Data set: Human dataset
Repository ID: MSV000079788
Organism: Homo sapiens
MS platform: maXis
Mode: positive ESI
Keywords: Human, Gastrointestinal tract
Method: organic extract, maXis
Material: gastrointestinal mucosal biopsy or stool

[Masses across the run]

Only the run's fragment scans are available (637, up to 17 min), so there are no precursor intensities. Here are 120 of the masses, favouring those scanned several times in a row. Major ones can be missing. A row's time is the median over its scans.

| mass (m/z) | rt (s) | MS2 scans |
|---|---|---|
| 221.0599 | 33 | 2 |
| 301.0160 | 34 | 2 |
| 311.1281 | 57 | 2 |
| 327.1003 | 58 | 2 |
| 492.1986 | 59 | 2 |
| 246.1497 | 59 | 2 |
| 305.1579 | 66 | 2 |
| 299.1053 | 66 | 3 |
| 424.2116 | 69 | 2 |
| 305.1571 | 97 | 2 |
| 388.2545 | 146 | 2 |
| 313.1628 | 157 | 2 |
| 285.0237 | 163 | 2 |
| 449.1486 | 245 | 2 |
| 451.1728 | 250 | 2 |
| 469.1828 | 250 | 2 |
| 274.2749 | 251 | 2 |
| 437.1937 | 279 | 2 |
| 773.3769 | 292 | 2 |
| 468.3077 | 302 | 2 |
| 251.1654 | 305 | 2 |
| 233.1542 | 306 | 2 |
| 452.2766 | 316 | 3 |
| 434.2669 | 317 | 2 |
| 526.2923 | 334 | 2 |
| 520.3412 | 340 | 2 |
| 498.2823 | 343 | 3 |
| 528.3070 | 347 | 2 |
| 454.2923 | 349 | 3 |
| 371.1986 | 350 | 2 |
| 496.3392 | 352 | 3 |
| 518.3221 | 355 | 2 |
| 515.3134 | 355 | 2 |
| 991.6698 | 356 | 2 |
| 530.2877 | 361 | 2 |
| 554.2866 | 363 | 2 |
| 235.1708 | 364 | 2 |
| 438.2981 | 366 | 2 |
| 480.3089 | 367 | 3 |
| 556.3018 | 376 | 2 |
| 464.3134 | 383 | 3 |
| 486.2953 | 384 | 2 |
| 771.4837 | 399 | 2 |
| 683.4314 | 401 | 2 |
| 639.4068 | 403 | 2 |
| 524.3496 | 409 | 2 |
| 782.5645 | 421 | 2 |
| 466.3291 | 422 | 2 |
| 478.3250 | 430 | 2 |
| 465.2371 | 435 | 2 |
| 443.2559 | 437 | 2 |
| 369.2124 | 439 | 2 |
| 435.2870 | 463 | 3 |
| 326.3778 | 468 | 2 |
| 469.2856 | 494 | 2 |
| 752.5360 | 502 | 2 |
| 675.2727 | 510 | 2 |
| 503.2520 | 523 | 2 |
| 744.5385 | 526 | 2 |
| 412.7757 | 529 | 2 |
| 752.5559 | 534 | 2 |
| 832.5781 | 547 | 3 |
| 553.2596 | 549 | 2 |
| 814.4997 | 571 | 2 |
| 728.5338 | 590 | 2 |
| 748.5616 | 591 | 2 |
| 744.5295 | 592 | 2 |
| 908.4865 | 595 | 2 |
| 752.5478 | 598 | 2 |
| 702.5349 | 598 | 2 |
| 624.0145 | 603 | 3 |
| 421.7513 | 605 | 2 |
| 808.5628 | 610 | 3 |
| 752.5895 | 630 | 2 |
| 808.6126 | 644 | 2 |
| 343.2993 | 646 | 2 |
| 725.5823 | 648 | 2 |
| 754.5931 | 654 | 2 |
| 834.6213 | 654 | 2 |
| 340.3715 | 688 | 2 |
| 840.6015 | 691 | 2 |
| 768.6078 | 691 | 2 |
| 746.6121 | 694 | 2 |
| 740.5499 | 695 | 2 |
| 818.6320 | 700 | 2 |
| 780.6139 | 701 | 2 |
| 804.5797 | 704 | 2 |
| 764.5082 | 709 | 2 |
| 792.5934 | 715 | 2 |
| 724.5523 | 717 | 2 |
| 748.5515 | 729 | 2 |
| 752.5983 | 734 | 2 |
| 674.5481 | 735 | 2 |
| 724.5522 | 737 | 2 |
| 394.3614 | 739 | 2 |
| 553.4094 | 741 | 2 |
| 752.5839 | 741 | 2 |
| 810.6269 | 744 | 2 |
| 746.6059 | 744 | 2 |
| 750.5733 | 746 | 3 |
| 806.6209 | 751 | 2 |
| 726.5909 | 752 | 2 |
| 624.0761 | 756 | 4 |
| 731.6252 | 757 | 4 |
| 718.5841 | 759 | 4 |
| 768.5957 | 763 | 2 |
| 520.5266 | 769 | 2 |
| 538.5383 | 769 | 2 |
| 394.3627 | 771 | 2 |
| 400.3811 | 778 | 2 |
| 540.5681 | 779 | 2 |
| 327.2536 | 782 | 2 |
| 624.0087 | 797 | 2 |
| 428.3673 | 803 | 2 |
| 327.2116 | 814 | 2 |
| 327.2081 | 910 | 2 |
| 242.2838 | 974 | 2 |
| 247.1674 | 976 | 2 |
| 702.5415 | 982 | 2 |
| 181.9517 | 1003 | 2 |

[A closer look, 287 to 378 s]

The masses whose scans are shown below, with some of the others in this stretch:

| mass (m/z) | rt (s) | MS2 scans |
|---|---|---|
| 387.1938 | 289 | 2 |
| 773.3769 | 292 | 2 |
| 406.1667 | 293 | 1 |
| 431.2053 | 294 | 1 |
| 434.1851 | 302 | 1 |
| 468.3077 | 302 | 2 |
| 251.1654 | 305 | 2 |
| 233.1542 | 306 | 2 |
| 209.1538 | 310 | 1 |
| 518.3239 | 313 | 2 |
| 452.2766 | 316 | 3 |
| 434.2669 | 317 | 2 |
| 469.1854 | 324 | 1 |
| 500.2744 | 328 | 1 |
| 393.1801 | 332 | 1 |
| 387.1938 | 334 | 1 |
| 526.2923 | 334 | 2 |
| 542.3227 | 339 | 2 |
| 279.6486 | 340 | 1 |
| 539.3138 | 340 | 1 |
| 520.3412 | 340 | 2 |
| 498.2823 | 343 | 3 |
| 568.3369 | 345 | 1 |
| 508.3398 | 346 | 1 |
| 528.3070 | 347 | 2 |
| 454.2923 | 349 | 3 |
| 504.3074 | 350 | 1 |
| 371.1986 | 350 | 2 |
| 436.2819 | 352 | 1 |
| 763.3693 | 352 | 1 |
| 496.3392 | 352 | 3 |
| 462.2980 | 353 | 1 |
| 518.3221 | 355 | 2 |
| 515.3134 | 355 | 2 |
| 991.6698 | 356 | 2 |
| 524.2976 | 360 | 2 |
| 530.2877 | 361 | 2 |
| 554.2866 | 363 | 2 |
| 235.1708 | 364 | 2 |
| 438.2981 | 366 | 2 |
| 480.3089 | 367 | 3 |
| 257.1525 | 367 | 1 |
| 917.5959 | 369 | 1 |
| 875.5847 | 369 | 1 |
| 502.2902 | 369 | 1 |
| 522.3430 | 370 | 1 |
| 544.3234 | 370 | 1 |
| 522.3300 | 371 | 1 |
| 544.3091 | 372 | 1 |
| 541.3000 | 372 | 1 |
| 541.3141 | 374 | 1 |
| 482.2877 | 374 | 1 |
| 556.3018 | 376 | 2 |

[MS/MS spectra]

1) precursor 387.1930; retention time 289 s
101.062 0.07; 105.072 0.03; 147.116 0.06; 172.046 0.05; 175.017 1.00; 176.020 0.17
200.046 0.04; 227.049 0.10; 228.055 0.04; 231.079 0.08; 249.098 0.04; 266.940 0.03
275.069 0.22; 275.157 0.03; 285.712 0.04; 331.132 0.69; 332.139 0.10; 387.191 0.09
Ion formula probably C19H32O6P+.

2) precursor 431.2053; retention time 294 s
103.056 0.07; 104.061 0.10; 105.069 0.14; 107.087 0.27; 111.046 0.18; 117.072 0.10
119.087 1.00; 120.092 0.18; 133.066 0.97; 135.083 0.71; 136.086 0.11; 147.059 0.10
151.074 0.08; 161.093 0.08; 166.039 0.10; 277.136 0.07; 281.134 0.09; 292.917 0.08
C24H31O7+; most likely C24H30O7 as [M+H]+. No structure assigned.

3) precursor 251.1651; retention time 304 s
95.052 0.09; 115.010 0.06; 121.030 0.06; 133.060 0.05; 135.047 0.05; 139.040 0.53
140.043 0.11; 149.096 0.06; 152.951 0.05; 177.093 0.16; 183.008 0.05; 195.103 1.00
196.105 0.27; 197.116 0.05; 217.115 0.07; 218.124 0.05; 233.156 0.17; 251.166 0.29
The ion is C15H23O3+. A better scan would help confirm this.
Annotated peaks:
  m/z 251.166 C15H23O3+ precursor
  m/z 197.116 C11H17O3+
  m/z 195.103 C11H15O3+
  m/z 149.096 C10H13O+
  m/z 139.040 C7H7O3+
Possible structures for C15H22O3 [M+H]+ (probability):
  Octylparaben, CCCCCCCCOC(=O)c1ccc(O)cc1: 7%
  butyl 4-(2-methylpropoxy)benzoate, CCCCOC(=O)c1ccc(OCC(C)C)cc1: 4%
  2-Ethylhexyl salicylate, CCCCC(CC)COC(=O)c1ccccc1O: 3%
  none of these: 86%

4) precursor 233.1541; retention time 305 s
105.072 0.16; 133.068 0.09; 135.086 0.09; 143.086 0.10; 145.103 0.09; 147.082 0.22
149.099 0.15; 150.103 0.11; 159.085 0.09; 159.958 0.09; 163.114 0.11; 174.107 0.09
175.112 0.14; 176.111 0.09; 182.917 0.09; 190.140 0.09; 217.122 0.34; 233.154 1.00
The ion is C15H21O2+. A better scan would help confirm this.

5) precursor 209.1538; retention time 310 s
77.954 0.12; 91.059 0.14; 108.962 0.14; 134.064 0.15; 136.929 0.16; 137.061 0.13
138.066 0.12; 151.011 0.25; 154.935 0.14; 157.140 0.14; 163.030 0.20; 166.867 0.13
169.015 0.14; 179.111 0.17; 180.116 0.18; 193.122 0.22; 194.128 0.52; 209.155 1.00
Ion formula probably C13H21O2+. Much of the strong signal is not assigned to this ion.

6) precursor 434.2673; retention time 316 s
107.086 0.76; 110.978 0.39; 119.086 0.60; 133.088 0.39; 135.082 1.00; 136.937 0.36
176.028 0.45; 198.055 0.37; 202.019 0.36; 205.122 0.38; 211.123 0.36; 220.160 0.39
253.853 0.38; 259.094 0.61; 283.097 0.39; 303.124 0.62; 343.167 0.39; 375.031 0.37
Ion formula probably C21H41NO6P+. This ion alone may not settle the call.

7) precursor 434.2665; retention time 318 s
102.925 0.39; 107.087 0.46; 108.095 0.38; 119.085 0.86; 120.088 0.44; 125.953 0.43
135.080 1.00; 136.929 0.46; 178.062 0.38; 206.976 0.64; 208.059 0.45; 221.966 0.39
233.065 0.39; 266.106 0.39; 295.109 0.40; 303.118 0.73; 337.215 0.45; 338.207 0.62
Ion formula probably C21H41NO6P+. This ion alone may not settle the call. Much of the strong signal is not assigned to this ion.

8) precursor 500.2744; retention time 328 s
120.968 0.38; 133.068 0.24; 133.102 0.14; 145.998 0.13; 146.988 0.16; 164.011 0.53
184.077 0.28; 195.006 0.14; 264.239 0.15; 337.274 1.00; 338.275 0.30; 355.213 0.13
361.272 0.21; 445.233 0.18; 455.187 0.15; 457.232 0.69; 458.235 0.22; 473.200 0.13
Ion formula probably C25H43NO7P+.
Annotated peaks:
  m/z 457.232 C23H38O7P+
  m/z 445.233 C22H38O7P+
  m/z 361.272 C23H37O3+
  m/z 337.274 C21H37O3+
  m/z 164.011 C4H7NO4P+
  m/z 120.968 C2H2O4P+

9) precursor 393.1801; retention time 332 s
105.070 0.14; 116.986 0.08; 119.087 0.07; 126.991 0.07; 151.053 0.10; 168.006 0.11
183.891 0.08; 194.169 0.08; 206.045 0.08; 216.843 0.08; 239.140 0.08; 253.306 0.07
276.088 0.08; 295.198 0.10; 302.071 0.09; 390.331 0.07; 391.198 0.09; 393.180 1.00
Ion formula probably C19H31NaO5P+. This ion alone may not settle the call.

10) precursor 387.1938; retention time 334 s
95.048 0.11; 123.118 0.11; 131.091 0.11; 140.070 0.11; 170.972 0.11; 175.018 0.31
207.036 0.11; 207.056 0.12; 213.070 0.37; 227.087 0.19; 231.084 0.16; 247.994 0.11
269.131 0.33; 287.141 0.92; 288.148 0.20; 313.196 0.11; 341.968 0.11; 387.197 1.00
Ion formula probably C18H31N2O5S+.
Annotated peaks:
  m/z 387.197 C18H31N2O5S+ precursor
  m/z 313.196 C16H29N2O2S+
  m/z 287.141 C13H23N2O3S+
  m/z 269.131 C13H21N2O2S+
  m/z 227.087 C15H15S+
  m/z 213.070 C9H13N2O2S+
  m/z 140.070 C7H10NO2+
  m/z 95.048 C6H7O+
Possible structures for C18H30N2O5S [M+H]+ (probability):
  Cc1ccc(S(=O)(=O)NC(C)CN(CCCO)C(=O)OC(C)(C)C)cc1: 34%
  none of these: 66%

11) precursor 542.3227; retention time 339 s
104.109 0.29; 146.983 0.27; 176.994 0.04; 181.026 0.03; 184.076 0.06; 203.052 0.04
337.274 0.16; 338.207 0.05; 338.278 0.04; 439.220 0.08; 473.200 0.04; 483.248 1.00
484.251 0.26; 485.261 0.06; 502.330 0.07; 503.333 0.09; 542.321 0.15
C26H50NNaO7P+; most likely C26H50NO7P as [M+Na]+. No structure assigned.
Annotated peaks:
  m/z 502.330 C26H49NO6P+
  m/z 485.261 C23H43NaO7P+
  m/z 483.248 C23H41NaO7P+
  m/z 439.220 C21H37NaO6P+
  m/z 338.207 C15H33NO5P+
  m/z 337.274 C21H37O3+
  m/z 184.076 C12H10NO+
  m/z 146.983 C4H4O4P+

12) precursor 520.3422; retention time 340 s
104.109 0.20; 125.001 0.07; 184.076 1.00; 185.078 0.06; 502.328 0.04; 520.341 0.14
Comes out with scan 11, and the two masses fit one molecule, C26H50NO7P, as [M+Na]+ there and [M+H]+ here. That would make the ion C26H51NO7P+.
Annotated peaks:
  m/z 520.341 C26H51NO7P+ precursor
  m/z 184.076 C12H10NO+

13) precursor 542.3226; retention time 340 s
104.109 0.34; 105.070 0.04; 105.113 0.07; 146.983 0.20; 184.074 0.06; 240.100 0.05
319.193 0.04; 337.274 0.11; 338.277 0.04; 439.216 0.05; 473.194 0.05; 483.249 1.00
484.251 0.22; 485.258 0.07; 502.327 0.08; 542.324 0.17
C26H50NNaO7P+; most likely C26H50NO7P as [M+Na]+. No structure assigned.
Annotated peaks:
  m/z 542.324 C26H50NNaO7P+ precursor
  m/z 485.258 C23H43NaO7P+
  m/z 483.249 C23H41NaO7P+
  m/z 337.274 C21H37O3+
  m/z 146.983 C4H4O4P+

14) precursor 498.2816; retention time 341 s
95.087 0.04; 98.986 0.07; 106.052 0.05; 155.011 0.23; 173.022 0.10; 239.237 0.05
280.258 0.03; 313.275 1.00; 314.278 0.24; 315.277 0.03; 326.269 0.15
Likely the lipid LPS 16:0 (C22H44NO9P, [M+H]+).
Annotated peaks:
  m/z 326.269 C19H36NO3+
  m/z 313.275 C19H37O3+
  m/z 239.237 C16H31O+

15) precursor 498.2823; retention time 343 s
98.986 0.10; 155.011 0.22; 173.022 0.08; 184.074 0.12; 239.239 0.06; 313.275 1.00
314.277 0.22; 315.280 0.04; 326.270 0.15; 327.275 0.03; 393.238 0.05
Likely the lipid LPS 16:0 (C22H44NO9P, [M+H]+).
Annotated peaks:
  m/z 393.238 C19H38O6P+
  m/z 326.270 C19H36NO3+
  m/z 313.275 C19H37O3+

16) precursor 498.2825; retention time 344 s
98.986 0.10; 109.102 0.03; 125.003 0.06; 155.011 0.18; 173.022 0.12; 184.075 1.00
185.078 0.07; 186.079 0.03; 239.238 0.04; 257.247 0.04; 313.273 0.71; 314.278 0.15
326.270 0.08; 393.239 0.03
A weak lead: LPS 16:0, C22H44NO9P, [M+H]+.
Annotated peaks:
  m/z 326.270 C19H36NO3+
  m/z 313.273 C19H37O3+
  m/z 184.075 C12H10NO+
  m/z 155.011 C3H8O5P+

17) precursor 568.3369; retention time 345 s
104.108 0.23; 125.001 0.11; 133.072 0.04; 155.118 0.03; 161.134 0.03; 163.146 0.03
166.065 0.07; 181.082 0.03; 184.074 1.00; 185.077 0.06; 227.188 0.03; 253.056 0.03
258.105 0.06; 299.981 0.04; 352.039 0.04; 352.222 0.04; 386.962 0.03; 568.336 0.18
A weak lead: LPC 22:6, C30H50NO7P, [M+H]+.
Annotated peaks:
  m/z 568.336 C30H51NO7P+ precursor
  m/z 166.065 C12H8N+
  m/z 125.001 C2H6O4P+

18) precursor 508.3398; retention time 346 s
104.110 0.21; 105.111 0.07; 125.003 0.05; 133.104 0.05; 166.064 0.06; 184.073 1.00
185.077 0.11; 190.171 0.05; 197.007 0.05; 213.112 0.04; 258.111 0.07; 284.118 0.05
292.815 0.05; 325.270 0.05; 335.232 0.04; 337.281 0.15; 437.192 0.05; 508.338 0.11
Likely the lipid LPC 17:1 (C25H50NO7P, [M+H]+).
Annotated peaks:
  m/z 508.338 C25H51NO7P+ precursor
  m/z 335.232 C17H36O4P+
  m/z 325.270 C20H37O3+
  m/z 213.112 C11H17O4+
  m/z 184.073 C5H15NO4P+
  m/z 166.064 C12H8N+

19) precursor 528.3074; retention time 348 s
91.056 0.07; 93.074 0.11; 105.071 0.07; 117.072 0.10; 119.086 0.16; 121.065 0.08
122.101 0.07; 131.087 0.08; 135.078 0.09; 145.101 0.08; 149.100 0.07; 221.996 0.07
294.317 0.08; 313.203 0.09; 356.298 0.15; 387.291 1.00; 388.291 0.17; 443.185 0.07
Ion formula probably C27H47NO7P+. Class: Glycerophospholipids.
Annotated peaks:
  m/z 387.291 C25H39O3+
  m/z 294.317 C20H40N+
  m/z 221.996 C9H5NO4P+
  m/z 145.101 C11H13+
  m/z 121.065 C8H9O+
  m/z 119.086 C9H11+
  m/z 105.071 C8H9+

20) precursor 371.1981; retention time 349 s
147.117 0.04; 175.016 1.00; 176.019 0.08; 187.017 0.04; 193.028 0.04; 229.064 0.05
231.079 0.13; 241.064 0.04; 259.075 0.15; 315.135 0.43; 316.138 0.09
C19H32O5P+; most likely C19H31O5P as [M+H]+. No structure assigned.

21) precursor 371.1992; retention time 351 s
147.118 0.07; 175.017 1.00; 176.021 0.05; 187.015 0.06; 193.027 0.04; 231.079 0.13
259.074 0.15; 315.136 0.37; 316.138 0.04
C19H32O5P+; most likely C19H31O5P as [M+H]+. No structure assigned.

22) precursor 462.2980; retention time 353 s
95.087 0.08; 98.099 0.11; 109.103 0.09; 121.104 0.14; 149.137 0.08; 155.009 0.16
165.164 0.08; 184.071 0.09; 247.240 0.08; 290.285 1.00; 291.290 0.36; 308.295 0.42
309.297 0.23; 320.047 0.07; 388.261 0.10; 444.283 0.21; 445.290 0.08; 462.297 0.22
Likely the lipid LPE O-18:3 (C23H44NO6P, [M+H]+).
Annotated peaks:
  m/z 462.297 C23H45NO6P+ precursor
  m/z 444.283 C23H43NO5P+
  m/z 388.261 C20H39NO4P+
  m/z 308.295 C20H38NO+
  m/z 290.285 C20H36N+
  m/z 247.240 C18H31+
  m/z 165.164 C12H21+
  m/z 155.009 C3H8O5P+

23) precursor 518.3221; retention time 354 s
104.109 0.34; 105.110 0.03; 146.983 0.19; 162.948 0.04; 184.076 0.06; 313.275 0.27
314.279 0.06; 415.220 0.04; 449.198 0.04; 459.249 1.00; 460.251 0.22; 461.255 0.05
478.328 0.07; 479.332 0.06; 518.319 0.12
Lipid LPC 16:0 (C24H50NO7P, [M+Na]+); chains and positions are not fixed.
Annotated peaks:
  m/z 518.319 C24H50NNaO7P+ precursor
  m/z 459.249 C21H41NaO7P+
  m/z 313.275 C19H37O3+
  m/z 184.076 C12H10NO+
  m/z 146.983 C4H4O4P+

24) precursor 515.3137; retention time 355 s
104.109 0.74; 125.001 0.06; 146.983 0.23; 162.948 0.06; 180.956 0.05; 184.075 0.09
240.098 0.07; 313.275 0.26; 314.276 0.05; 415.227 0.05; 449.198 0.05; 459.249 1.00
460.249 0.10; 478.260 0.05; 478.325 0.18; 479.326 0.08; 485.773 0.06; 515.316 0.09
Ion formula probably C26H47N2O6S+. This ion alone may not settle the call.
Annotated peaks:
  m/z 515.316 C26H47N2O6S+ precursor
  m/z 459.249 C22H39N2O6S+
  m/z 313.275 C19H37O3+
  m/z 184.075 C12H10NO+

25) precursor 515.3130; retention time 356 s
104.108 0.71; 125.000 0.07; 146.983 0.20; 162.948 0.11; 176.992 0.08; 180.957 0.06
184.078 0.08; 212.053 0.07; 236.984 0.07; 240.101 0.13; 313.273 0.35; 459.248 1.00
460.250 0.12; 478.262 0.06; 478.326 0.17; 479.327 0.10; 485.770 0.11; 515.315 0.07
Ion formula probably C26H47N2O6S+. This ion alone may not settle the call.
Annotated peaks:
  m/z 515.315 C26H47N2O6S+ precursor
  m/z 459.248 C22H39N2O6S+
  m/z 313.273 C19H37O3+
  m/z 240.101 C15H14NO2+
  m/z 212.053 C13H10NS+
  m/z 184.078 C9H14NOS+

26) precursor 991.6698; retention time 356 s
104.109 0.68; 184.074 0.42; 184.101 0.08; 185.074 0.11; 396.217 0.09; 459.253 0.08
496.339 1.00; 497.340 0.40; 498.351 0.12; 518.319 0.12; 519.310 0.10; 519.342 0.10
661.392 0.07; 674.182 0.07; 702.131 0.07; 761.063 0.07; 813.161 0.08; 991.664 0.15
Comes out with scan 23, and together they fit one molecule, C24H50NO7P, as [M+Na]+ there and [2M+H]+ here. The ion is then C48H101N2O14P2+.

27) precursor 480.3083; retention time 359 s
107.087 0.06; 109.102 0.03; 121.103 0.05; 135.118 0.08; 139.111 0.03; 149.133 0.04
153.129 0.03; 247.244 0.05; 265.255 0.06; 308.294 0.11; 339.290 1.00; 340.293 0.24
Lipid: LPE 18:1 (C23H46NO7P, [M+H]+). Double-bond position and branching are not determined.
Annotated peaks:
  m/z 339.290 C21H39O3+
  m/z 308.294 C20H38NO+

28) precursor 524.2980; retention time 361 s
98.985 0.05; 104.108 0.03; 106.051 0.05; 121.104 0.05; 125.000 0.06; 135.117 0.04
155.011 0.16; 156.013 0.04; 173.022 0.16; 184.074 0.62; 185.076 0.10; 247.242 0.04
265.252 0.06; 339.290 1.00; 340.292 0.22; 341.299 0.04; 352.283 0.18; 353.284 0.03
A weak lead: LPS 18:1, C24H46NO9P, [M+H]+.
Annotated peaks:
  m/z 352.283 C21H38NO3+
  m/z 339.290 C21H39O3+
  m/z 265.252 C18H33O+
  m/z 247.242 C18H31+
  m/z 125.000 C2H6O4P+
  m/z 106.051 C3H8NO3+

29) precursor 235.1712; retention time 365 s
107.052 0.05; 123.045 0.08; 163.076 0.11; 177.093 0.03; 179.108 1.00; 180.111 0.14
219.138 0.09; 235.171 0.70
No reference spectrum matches. No formula scored well. Mass differences fit C4H8 to 179.108. Low-mass fragments fit 123.045 C7H7O2+.

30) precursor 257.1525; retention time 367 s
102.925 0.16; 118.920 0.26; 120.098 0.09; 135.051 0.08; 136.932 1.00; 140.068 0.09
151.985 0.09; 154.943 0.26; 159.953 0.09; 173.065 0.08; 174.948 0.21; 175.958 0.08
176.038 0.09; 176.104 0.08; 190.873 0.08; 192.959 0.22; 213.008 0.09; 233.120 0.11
The ion is C15H22NaO2+. This ion alone may not settle the call. Much of the strong signal is not assigned to this ion.

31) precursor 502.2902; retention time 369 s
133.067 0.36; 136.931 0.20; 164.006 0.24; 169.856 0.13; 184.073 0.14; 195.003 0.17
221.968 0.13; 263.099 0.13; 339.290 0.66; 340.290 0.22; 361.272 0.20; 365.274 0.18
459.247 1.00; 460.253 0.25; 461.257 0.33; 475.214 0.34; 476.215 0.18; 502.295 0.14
Elutes with scan 27, and the two masses fit one molecule, C23H46NO7P, as [M+H]+ there and [M+Na]+ here. So this ion is probably C23H46NNaO7P+.

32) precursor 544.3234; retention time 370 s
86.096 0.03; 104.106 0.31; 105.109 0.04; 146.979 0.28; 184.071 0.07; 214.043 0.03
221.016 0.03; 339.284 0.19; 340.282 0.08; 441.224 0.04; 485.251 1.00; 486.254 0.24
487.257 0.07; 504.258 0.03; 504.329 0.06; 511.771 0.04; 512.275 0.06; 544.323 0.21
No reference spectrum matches. Candidate ion formulas, none certain: C29H47NNaO7+, score 0.13. Mass differences fit C3H9N to 485.251. Low-mass fragments fit 104.106 C5H14NO+.

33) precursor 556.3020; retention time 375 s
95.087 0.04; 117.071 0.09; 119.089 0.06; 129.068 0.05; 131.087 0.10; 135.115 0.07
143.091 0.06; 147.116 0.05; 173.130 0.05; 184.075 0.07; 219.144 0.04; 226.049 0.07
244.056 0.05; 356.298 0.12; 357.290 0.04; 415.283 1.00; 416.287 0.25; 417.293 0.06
Ion formula probably C28H47NO8P+.
Annotated peaks:
  m/z 415.283 C26H39O4+
  m/z 244.056 C6H15NO7P+
  m/z 226.049 C13H8NO3+
  m/z 184.075 C12H10NO+
  m/z 147.116 C11H15+
  m/z 135.115 C10H15+

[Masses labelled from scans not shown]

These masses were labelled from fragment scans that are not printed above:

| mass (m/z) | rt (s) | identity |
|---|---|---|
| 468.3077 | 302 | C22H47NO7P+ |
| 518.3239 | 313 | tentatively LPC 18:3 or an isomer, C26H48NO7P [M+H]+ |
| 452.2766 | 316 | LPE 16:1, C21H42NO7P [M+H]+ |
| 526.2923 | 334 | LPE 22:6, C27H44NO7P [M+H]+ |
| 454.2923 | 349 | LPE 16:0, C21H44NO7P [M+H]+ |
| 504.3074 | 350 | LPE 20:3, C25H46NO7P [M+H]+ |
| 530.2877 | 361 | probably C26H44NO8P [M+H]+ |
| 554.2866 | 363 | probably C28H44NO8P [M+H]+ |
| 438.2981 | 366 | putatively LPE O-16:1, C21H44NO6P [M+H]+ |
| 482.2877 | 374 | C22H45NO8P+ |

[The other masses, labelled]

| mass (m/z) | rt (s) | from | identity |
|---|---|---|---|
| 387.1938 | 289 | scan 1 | tentatively C19H32O6P+ |
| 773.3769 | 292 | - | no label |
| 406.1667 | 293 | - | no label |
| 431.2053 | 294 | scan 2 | probably C24H30O7 [M+H]+ |
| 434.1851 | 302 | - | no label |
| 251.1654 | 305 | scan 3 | probably C15H23O3+ |
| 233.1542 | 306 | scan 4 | probably C15H21O2+ |
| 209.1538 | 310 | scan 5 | tentatively C13H21O2+ (the spectrum may be mixed) |
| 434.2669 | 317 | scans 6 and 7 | tentatively C21H41NO6P+ |
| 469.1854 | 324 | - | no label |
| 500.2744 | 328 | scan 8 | tentatively C25H43NO7P+ |
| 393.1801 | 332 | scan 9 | tentatively C19H31NaO5P+ |
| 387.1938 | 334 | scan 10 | tentatively C18H31N2O5S+ |
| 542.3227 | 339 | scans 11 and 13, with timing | probably [M+Na]+ of the molecule that gives 520.3412 (C26H50NO7P) |
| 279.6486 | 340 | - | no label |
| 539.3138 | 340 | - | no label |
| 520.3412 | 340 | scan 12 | probably C26H50NO7P [M+H]+ |
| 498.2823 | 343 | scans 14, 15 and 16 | likely LPS 16:0, C22H44NO9P [M+H]+ |
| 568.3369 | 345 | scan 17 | tentatively LPC 22:6, C30H50NO7P [M+H]+ |
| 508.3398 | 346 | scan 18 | likely LPC 17:1, C25H50NO7P [M+H]+ |
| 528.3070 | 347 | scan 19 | tentatively C27H47NO7P+ |
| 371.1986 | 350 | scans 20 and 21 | probably C19H31O5P [M+H]+ |
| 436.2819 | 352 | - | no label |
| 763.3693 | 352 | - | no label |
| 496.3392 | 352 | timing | probably [M+H]+ of the molecule that gives 518.3221 (LPC 16:0) |
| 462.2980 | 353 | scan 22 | likely LPE O-18:3, C23H44NO6P [M+H]+ |
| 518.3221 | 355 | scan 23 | LPC 16:0, C24H50NO7P [M+Na]+ |
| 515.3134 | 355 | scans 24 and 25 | tentatively C26H47N2O6S+ |
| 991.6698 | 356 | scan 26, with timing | probably [2M+H]+ of the molecule that gives 518.3221 (LPC 16:0) |
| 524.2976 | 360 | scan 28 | tentatively LPS 18:1, C24H46NO9P [M+H]+ |
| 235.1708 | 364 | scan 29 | no label |
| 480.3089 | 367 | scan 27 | LPE 18:1, C23H46NO7P [M+H]+ |
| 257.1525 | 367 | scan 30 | probably C15H22NaO2+ (the spectrum may be mixed) |
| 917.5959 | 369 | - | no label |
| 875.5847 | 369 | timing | probably [2M+H]+ of the molecule that gives 438.2981 (putatively LPE O-16:1) |
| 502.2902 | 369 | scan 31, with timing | probably [M+Na]+ of the molecule that gives 480.3089 (LPE 18:1) |
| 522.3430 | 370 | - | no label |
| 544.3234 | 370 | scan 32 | no label |
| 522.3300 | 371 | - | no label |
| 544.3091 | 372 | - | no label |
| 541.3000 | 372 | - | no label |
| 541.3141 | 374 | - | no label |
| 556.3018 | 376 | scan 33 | tentatively C28H47NO8P+ |

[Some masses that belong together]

- At 340 s, 2 masses probably come from one molecule, C26H50NO7P: 520.3412 [M+H]+ and 542.3227 [M+Na]+.
- At 355 s, 3 masses probably come from one molecule, LPC 16:0 (C24H50NO7P): 518.3221 [M+Na]+, 496.3392 [M+H]+ and 991.6698 [2M+H]+.
- At 366 s, 2 masses probably come from one molecule, putatively LPE O-16:1 (C21H44NO6P): 438.2981 [M+H]+ and 875.5847 [2M+H]+.
- At 367 s, 2 masses probably come from one molecule, LPE 18:1 (C23H46NO7P): 480.3089 [M+H]+ and 502.2902 [M+Na]+.